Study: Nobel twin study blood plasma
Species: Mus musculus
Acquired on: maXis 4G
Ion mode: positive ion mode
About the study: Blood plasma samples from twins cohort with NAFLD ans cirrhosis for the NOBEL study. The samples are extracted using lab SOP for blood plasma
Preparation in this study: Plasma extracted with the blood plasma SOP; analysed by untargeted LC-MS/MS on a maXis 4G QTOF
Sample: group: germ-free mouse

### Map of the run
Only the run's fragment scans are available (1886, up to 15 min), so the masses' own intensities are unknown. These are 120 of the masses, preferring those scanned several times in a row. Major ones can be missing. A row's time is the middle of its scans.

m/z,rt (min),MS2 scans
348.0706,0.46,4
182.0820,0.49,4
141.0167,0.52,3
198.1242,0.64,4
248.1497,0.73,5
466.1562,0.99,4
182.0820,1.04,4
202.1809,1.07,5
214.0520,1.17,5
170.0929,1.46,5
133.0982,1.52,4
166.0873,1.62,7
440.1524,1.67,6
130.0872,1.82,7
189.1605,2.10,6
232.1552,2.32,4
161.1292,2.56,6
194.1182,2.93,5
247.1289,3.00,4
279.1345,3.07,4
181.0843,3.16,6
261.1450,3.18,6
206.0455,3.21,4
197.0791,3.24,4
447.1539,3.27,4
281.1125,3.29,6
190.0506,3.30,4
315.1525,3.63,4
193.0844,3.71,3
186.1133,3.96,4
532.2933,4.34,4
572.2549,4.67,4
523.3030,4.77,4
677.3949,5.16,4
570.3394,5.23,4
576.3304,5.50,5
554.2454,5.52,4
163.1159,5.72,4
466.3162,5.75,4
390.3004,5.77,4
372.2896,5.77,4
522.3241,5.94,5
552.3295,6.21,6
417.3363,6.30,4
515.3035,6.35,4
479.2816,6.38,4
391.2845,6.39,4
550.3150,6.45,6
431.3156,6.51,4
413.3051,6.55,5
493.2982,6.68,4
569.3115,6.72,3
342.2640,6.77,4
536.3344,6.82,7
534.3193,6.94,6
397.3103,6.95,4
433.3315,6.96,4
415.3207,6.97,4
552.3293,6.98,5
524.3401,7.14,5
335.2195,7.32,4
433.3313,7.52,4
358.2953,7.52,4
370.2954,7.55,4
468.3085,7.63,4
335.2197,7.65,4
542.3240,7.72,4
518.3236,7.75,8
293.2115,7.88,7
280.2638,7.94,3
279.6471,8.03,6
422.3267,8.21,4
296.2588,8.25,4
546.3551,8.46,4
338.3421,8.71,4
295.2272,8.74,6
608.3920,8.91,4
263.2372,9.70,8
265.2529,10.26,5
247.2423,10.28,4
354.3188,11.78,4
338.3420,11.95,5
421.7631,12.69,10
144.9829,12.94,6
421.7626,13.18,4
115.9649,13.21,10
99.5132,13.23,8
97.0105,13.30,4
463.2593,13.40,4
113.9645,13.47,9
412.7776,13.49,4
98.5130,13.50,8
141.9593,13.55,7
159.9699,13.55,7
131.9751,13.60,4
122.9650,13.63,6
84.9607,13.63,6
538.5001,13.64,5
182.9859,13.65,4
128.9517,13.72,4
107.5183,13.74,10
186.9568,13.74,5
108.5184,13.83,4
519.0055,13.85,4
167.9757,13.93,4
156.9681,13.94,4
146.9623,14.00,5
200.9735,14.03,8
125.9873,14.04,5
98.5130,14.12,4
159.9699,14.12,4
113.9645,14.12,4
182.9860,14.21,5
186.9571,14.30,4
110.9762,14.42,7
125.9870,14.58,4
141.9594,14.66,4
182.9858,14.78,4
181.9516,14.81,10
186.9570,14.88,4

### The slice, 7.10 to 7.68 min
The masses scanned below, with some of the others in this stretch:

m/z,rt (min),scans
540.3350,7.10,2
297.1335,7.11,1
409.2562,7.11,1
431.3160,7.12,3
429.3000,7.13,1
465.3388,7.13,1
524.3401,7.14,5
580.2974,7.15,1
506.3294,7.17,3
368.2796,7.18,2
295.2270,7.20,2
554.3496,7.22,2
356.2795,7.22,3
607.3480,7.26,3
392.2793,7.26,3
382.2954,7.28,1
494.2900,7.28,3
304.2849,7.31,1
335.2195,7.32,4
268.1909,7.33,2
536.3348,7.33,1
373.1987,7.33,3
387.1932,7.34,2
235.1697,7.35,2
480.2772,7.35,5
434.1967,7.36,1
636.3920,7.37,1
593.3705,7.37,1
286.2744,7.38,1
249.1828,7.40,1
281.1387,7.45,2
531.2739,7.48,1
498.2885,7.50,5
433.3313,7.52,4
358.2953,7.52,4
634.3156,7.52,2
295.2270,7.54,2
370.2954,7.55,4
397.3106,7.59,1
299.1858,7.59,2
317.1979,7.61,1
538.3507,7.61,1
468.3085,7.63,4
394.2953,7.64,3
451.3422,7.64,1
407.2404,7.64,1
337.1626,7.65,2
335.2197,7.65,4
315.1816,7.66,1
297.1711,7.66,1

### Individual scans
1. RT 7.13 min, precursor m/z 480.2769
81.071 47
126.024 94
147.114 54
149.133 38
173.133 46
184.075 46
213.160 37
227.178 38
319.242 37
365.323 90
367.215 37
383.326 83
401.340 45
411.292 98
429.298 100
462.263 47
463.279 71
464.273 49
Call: Low-mass fragments fit 173.133 C13H17+, 149.133 C11H17+, 147.114 C6H15N2O2+, 81.071 C6H9+.

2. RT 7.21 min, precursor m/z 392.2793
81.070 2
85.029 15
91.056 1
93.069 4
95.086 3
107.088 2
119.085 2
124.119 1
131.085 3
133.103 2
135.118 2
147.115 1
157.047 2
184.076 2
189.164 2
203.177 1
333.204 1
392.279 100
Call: Ion formula C23H38NO4+; adduct and structure open.
Peak formulas, by exact mass:
392.279 = C23H38NO4+ precursor
189.164 = C14H21+
184.076 = C12H10NO+
135.118 = C10H15+
131.085 = C10H11+
95.086 = C7H11+
85.029 = C4H5O2+
81.070 = C6H9+

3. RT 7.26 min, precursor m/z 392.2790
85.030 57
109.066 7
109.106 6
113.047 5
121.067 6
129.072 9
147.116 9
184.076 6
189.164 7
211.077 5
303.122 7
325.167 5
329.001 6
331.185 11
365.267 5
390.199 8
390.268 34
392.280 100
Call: Best ion formula, uncertain: C23H38NO4+. A better scan would help confirm this.

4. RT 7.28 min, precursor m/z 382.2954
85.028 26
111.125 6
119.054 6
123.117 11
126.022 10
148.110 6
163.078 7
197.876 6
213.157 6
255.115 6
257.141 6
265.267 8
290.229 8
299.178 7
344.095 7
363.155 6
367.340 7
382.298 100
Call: Best ion formula, uncertain: C22H40NO4+.

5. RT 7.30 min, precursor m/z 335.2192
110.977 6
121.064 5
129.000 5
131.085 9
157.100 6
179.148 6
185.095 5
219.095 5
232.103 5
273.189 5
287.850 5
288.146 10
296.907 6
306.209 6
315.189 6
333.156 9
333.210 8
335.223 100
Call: Best ion formula, uncertain: C18H32NaO4+. A better scan would help confirm this.

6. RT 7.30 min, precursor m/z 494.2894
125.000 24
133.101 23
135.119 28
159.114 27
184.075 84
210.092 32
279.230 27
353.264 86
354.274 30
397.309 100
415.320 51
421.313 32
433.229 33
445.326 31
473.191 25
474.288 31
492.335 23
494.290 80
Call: Mass differences fit HF to 474.288. Low-mass fragments fit 159.114 C7H15N2O2+, 135.119 C10H15+.

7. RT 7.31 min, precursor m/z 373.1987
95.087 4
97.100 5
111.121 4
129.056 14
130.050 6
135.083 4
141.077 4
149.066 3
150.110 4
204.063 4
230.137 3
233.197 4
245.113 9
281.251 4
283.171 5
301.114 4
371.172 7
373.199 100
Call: Best ion formula, uncertain: C20H30NaO5+.

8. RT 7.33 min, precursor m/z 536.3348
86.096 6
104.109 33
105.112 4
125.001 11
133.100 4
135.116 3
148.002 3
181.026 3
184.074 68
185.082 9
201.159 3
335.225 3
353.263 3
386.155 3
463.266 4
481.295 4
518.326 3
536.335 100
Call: Likely formula C26H50NO8P ([M+H]+, ion C26H51NO8P+).
Peak formulas, by exact mass:
536.335 = C26H51NO8P+ precursor
518.326 = C26H49NO7P+ loss of H2O
481.295 = C23H46O8P+ loss of C3H5N
185.082 = C9H13O4+
184.074 = C5H15NO4P+
181.026 = C5H10O5P+
125.001 = C2H6O4P+
104.109 = C5H14NO+
86.096 = C5H12N+

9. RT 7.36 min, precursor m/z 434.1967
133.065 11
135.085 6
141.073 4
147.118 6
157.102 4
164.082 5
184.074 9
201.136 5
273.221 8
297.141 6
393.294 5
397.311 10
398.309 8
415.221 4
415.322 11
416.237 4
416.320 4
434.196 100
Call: Low-mass fragments fit 157.102 C12H13+, 147.118 C11H15+.

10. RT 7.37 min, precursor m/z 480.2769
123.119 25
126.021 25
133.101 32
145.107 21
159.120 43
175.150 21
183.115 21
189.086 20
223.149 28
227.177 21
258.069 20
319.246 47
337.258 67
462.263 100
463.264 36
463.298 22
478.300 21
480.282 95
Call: Best ion formula, uncertain: C26H42NO5S+. A better scan would help confirm this.

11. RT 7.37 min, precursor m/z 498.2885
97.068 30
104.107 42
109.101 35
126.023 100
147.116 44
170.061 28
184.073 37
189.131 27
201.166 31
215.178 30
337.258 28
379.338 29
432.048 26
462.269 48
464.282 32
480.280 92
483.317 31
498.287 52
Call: Mass differences fit H2O to 480.280, 2 H2O to 462.269. Low-mass fragments fit 104.107 C5H14NO+. Often a marker: 104.107 (choline); isomers are possible.

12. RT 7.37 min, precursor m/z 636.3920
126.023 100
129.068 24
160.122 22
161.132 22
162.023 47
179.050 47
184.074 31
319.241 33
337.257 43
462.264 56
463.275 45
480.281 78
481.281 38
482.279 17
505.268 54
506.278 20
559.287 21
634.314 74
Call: No confident match or formula.

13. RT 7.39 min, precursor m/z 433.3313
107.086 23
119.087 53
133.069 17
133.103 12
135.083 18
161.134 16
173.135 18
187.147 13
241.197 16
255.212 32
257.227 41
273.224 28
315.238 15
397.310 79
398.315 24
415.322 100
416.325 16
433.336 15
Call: Ion formula C27H45O4+; adduct and structure open. Class: Steroids and steroid derivatives.
Peak formulas, by exact mass:
433.336 = C27H45O4+ precursor
415.322 = C27H43O3+ loss of H2O
273.224 = C19H29O+
257.227 = C19H29+
255.212 = C19H27+
241.197 = C18H25+
161.134 = C12H17+
133.103 = C10H13+
119.087 = C9H11+
107.086 = C8H11+

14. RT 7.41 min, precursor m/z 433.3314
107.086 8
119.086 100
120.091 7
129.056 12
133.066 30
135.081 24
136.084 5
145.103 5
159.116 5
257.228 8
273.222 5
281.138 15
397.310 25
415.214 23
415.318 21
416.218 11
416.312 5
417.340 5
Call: Ion formula C27H45O4+; adduct and structure open.
Peak formulas, by exact mass:
397.310 = C27H41O2+ loss of 2 H2O
273.222 = C19H29O+
257.228 = C19H29+
135.081 = C9H11O+
133.066 = C9H9O+
129.056 = C6H9O3+
119.086 = C9H11+
107.086 = C8H11+
Ranked candidates for C27H44O4 [M+H]+:
2,22-dideoxyecdysone, CC(CCCC(C)(C)O)C1CCC2(O)C3=CC(=O)C4CC(O)CCC4(C)C3CCC12C, p=0.14
CC(C)CCCC(C)C1CCC2(O)C3=CC(=O)C4(O)CC(O)CCC4(C)C3CCC12C, p=0.09
CC(C)CCCC(C)C1CCC2(O)C3=CC(=O)C4CC(O)C(O)CC4(C)C3CCC12C, p=0.06
other, p=0.71

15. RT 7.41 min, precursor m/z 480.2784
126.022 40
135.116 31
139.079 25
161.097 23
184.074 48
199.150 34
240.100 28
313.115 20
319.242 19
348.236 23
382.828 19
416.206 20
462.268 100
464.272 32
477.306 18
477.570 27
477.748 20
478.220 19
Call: Unassigned.

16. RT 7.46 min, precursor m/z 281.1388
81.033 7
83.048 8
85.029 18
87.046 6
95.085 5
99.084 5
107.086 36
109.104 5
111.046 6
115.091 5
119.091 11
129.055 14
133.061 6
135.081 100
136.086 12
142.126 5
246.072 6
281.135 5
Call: Ion formula C15H21O5+; adduct and structure open. A better scan would help confirm this.
Peak formulas, by exact mass:
135.081 = C9H11O+
129.055 = C6H9O3+
107.086 = C8H11+
95.085 = C7H11+
85.029 = C4H5O2+

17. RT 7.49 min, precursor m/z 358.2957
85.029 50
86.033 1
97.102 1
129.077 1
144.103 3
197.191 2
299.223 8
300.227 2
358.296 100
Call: [M+H]+ of CAR 13:0, C20H39NO4 (rule-based lipid annotation).
Peak formulas, by exact mass:
358.296 = C20H40NO4+ precursor
299.223 = C17H31O4+ loss of C3H9N
144.103 = C7H14NO2+
85.029 = C4H5O2+

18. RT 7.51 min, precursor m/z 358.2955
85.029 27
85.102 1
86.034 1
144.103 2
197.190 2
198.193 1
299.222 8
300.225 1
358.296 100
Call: Lipid: CAR 13:0 (C20H39NO4, [M+H]+).
Peak formulas, by exact mass:
358.296 = C20H40NO4+ precursor
299.222 = C17H31O4+ loss of C3H9N
197.190 = C13H25O+
144.103 = C7H14NO2+
85.029 = C4H5O2+

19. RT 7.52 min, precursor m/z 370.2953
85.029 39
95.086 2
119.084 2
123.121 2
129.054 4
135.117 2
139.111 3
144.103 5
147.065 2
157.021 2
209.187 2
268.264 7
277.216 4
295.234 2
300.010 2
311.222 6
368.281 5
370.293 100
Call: Fragments are those of a acylcarnitine. Mass fits CAR 14:1, C21H39NO4, as [M+H]+.
Peak formulas, by exact mass:
370.293 = C21H40NO4+ precursor
311.222 = C18H31O4+ loss of C3H9N
277.216 = C18H29O2+
268.264 = C17H34NO+
144.103 = C7H14NO2+
95.086 = C7H11+
85.029 = C4H5O2+

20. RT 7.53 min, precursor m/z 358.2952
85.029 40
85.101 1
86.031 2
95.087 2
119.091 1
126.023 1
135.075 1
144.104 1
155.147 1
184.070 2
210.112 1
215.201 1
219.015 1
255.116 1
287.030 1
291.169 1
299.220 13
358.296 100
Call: Ion formula C20H40NO4+; adduct and structure open. A better scan would help confirm this.
Peak formulas, by exact mass:
358.296 = C20H40NO4+ precursor
95.087 = C7H11+
85.029 = C4H5O2+

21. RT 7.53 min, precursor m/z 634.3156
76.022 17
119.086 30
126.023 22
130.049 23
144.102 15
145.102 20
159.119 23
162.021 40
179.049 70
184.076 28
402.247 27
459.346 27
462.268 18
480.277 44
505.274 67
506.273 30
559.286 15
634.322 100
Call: Mass differences fit C2H5NO2 to 559.286, C5H7NO3 to 505.274. Low-mass fragments fit 145.102 C11H13+, 119.086 C9H11+.

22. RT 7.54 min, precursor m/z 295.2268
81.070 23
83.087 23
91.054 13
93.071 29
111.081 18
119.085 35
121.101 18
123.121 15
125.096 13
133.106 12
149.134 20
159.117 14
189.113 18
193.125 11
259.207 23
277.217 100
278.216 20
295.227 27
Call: Ion formula C18H31O3+; adduct and structure open.
Peak formulas, by exact mass:
295.227 = C18H31O3+ precursor
277.217 = C18H29O2+ loss of H2O
259.207 = C18H27O+ loss of 2 H2O
159.117 = C12H15+
149.134 = C11H17+
125.096 = C8H13O+
121.101 = C9H13+
111.081 = C7H11O+
93.071 = C7H9+
91.054 = C7H7+
81.070 = C6H9+

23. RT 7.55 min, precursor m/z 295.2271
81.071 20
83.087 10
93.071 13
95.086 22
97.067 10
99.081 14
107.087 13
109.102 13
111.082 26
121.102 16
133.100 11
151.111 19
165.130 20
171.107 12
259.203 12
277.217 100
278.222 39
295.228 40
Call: Ion formula C18H31O3+; adduct and structure open.
Peak formulas, by exact mass:
295.228 = C18H31O3+ precursor
277.217 = C18H29O2+ loss of H2O
121.102 = C9H13+
109.102 = C8H13+
107.087 = C8H11+
99.081 = C6H11O+
95.086 = C7H11+
93.071 = C7H9+
83.087 = C6H11+
81.071 = C6H9+

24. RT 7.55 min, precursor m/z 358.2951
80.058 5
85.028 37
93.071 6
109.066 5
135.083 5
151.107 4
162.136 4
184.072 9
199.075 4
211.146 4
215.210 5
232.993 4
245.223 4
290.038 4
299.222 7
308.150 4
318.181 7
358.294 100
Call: Low-mass fragments fit 93.071 C7H9+, 85.028 C4H5O2+.

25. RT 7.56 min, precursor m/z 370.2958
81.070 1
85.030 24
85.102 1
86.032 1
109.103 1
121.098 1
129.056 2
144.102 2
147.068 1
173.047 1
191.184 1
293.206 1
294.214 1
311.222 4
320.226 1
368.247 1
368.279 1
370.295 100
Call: CAR 14:1, C21H39NO4, [M+H]+; acylcarnitine by its class-specific fragments.
Peak formulas, by exact mass:
370.295 = C21H40NO4+ precursor
311.222 = C18H31O4+ loss of C3H9N
144.102 = C7H14NO2+
129.056 = C6H9O3+
85.030 = C4H5O2+

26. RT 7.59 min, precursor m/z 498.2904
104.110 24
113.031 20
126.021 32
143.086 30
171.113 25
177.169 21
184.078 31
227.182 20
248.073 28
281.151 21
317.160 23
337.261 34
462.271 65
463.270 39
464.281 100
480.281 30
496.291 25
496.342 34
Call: Best ion formula, uncertain: C26H44NO6S+.

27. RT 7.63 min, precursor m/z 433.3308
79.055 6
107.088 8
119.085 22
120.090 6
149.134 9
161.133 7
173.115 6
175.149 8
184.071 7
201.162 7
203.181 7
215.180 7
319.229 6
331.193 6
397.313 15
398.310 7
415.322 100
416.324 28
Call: Ion formula C27H45O4+; adduct and structure open.
Peak formulas, by exact mass:
415.322 = C27H43O3+ loss of H2O
397.313 = C27H41O2+ loss of 2 H2O
319.229 = C20H31O3+
215.180 = C16H23+
203.181 = C15H23+
175.149 = C13H19+
161.133 = C12H17+
149.134 = C11H17+
119.085 = C9H11+
79.055 = C6H7+

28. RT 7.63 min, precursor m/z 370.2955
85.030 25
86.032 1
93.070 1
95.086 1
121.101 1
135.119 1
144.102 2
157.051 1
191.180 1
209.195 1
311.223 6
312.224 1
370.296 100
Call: [M+H]+ of CAR 14:1, C21H39NO4 (rule-based lipid annotation).
Peak formulas, by exact mass:
370.296 = C21H40NO4+ precursor
311.223 = C18H31O4+ loss of C3H9N
191.180 = C14H23+
144.102 = C7H14NO2+
121.101 = C9H13+
85.030 = C4H5O2+

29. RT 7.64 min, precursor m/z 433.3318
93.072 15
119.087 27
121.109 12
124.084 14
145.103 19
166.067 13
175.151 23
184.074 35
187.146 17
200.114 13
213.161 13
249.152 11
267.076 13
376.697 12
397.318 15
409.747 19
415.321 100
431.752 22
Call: Low-mass fragments fit 145.103 C11H13+, 119.087 C9H11+.

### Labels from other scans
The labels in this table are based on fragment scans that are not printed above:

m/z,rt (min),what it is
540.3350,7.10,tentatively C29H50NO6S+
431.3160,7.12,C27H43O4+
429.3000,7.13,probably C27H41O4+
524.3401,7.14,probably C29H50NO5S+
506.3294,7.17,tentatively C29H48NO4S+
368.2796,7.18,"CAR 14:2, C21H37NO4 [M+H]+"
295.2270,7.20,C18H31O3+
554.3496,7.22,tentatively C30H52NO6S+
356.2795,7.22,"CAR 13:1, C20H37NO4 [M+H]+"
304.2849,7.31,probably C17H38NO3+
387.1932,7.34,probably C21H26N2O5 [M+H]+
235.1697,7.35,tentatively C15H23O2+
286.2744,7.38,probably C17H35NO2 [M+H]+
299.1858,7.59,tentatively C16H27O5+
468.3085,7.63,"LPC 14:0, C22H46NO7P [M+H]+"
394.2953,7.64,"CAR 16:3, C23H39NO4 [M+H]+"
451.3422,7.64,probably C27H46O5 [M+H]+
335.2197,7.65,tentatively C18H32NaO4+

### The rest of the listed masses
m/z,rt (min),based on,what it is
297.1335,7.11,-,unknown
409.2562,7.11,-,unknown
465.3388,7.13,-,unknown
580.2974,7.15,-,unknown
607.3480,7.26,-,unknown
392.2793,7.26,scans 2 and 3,C23H38NO4+
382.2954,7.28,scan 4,tentatively C22H40NO4+
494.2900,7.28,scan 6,unknown
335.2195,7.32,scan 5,tentatively C18H32NaO4+
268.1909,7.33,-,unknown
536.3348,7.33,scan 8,probably C26H50NO8P [M+H]+
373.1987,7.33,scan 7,tentatively C20H30NaO5+
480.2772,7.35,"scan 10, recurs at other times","tentatively C26H42NO5S+ (perhaps background, or a peak's tail)"
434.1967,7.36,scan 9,unknown
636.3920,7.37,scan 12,unknown
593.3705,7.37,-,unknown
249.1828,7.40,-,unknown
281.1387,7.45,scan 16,probably C15H21O5+
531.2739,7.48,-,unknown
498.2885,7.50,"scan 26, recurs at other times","tentatively C26H44NO6S+ (perhaps background, or a peak's tail)"
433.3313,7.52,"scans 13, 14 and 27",C27H45O4+
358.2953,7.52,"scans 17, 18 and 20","CAR 13:0, C20H39NO4 [M+H]+"
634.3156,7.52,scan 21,unknown
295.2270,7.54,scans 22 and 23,C18H31O3+
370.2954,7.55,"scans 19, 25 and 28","CAR 14:1, C21H39NO4 [M+H]+"
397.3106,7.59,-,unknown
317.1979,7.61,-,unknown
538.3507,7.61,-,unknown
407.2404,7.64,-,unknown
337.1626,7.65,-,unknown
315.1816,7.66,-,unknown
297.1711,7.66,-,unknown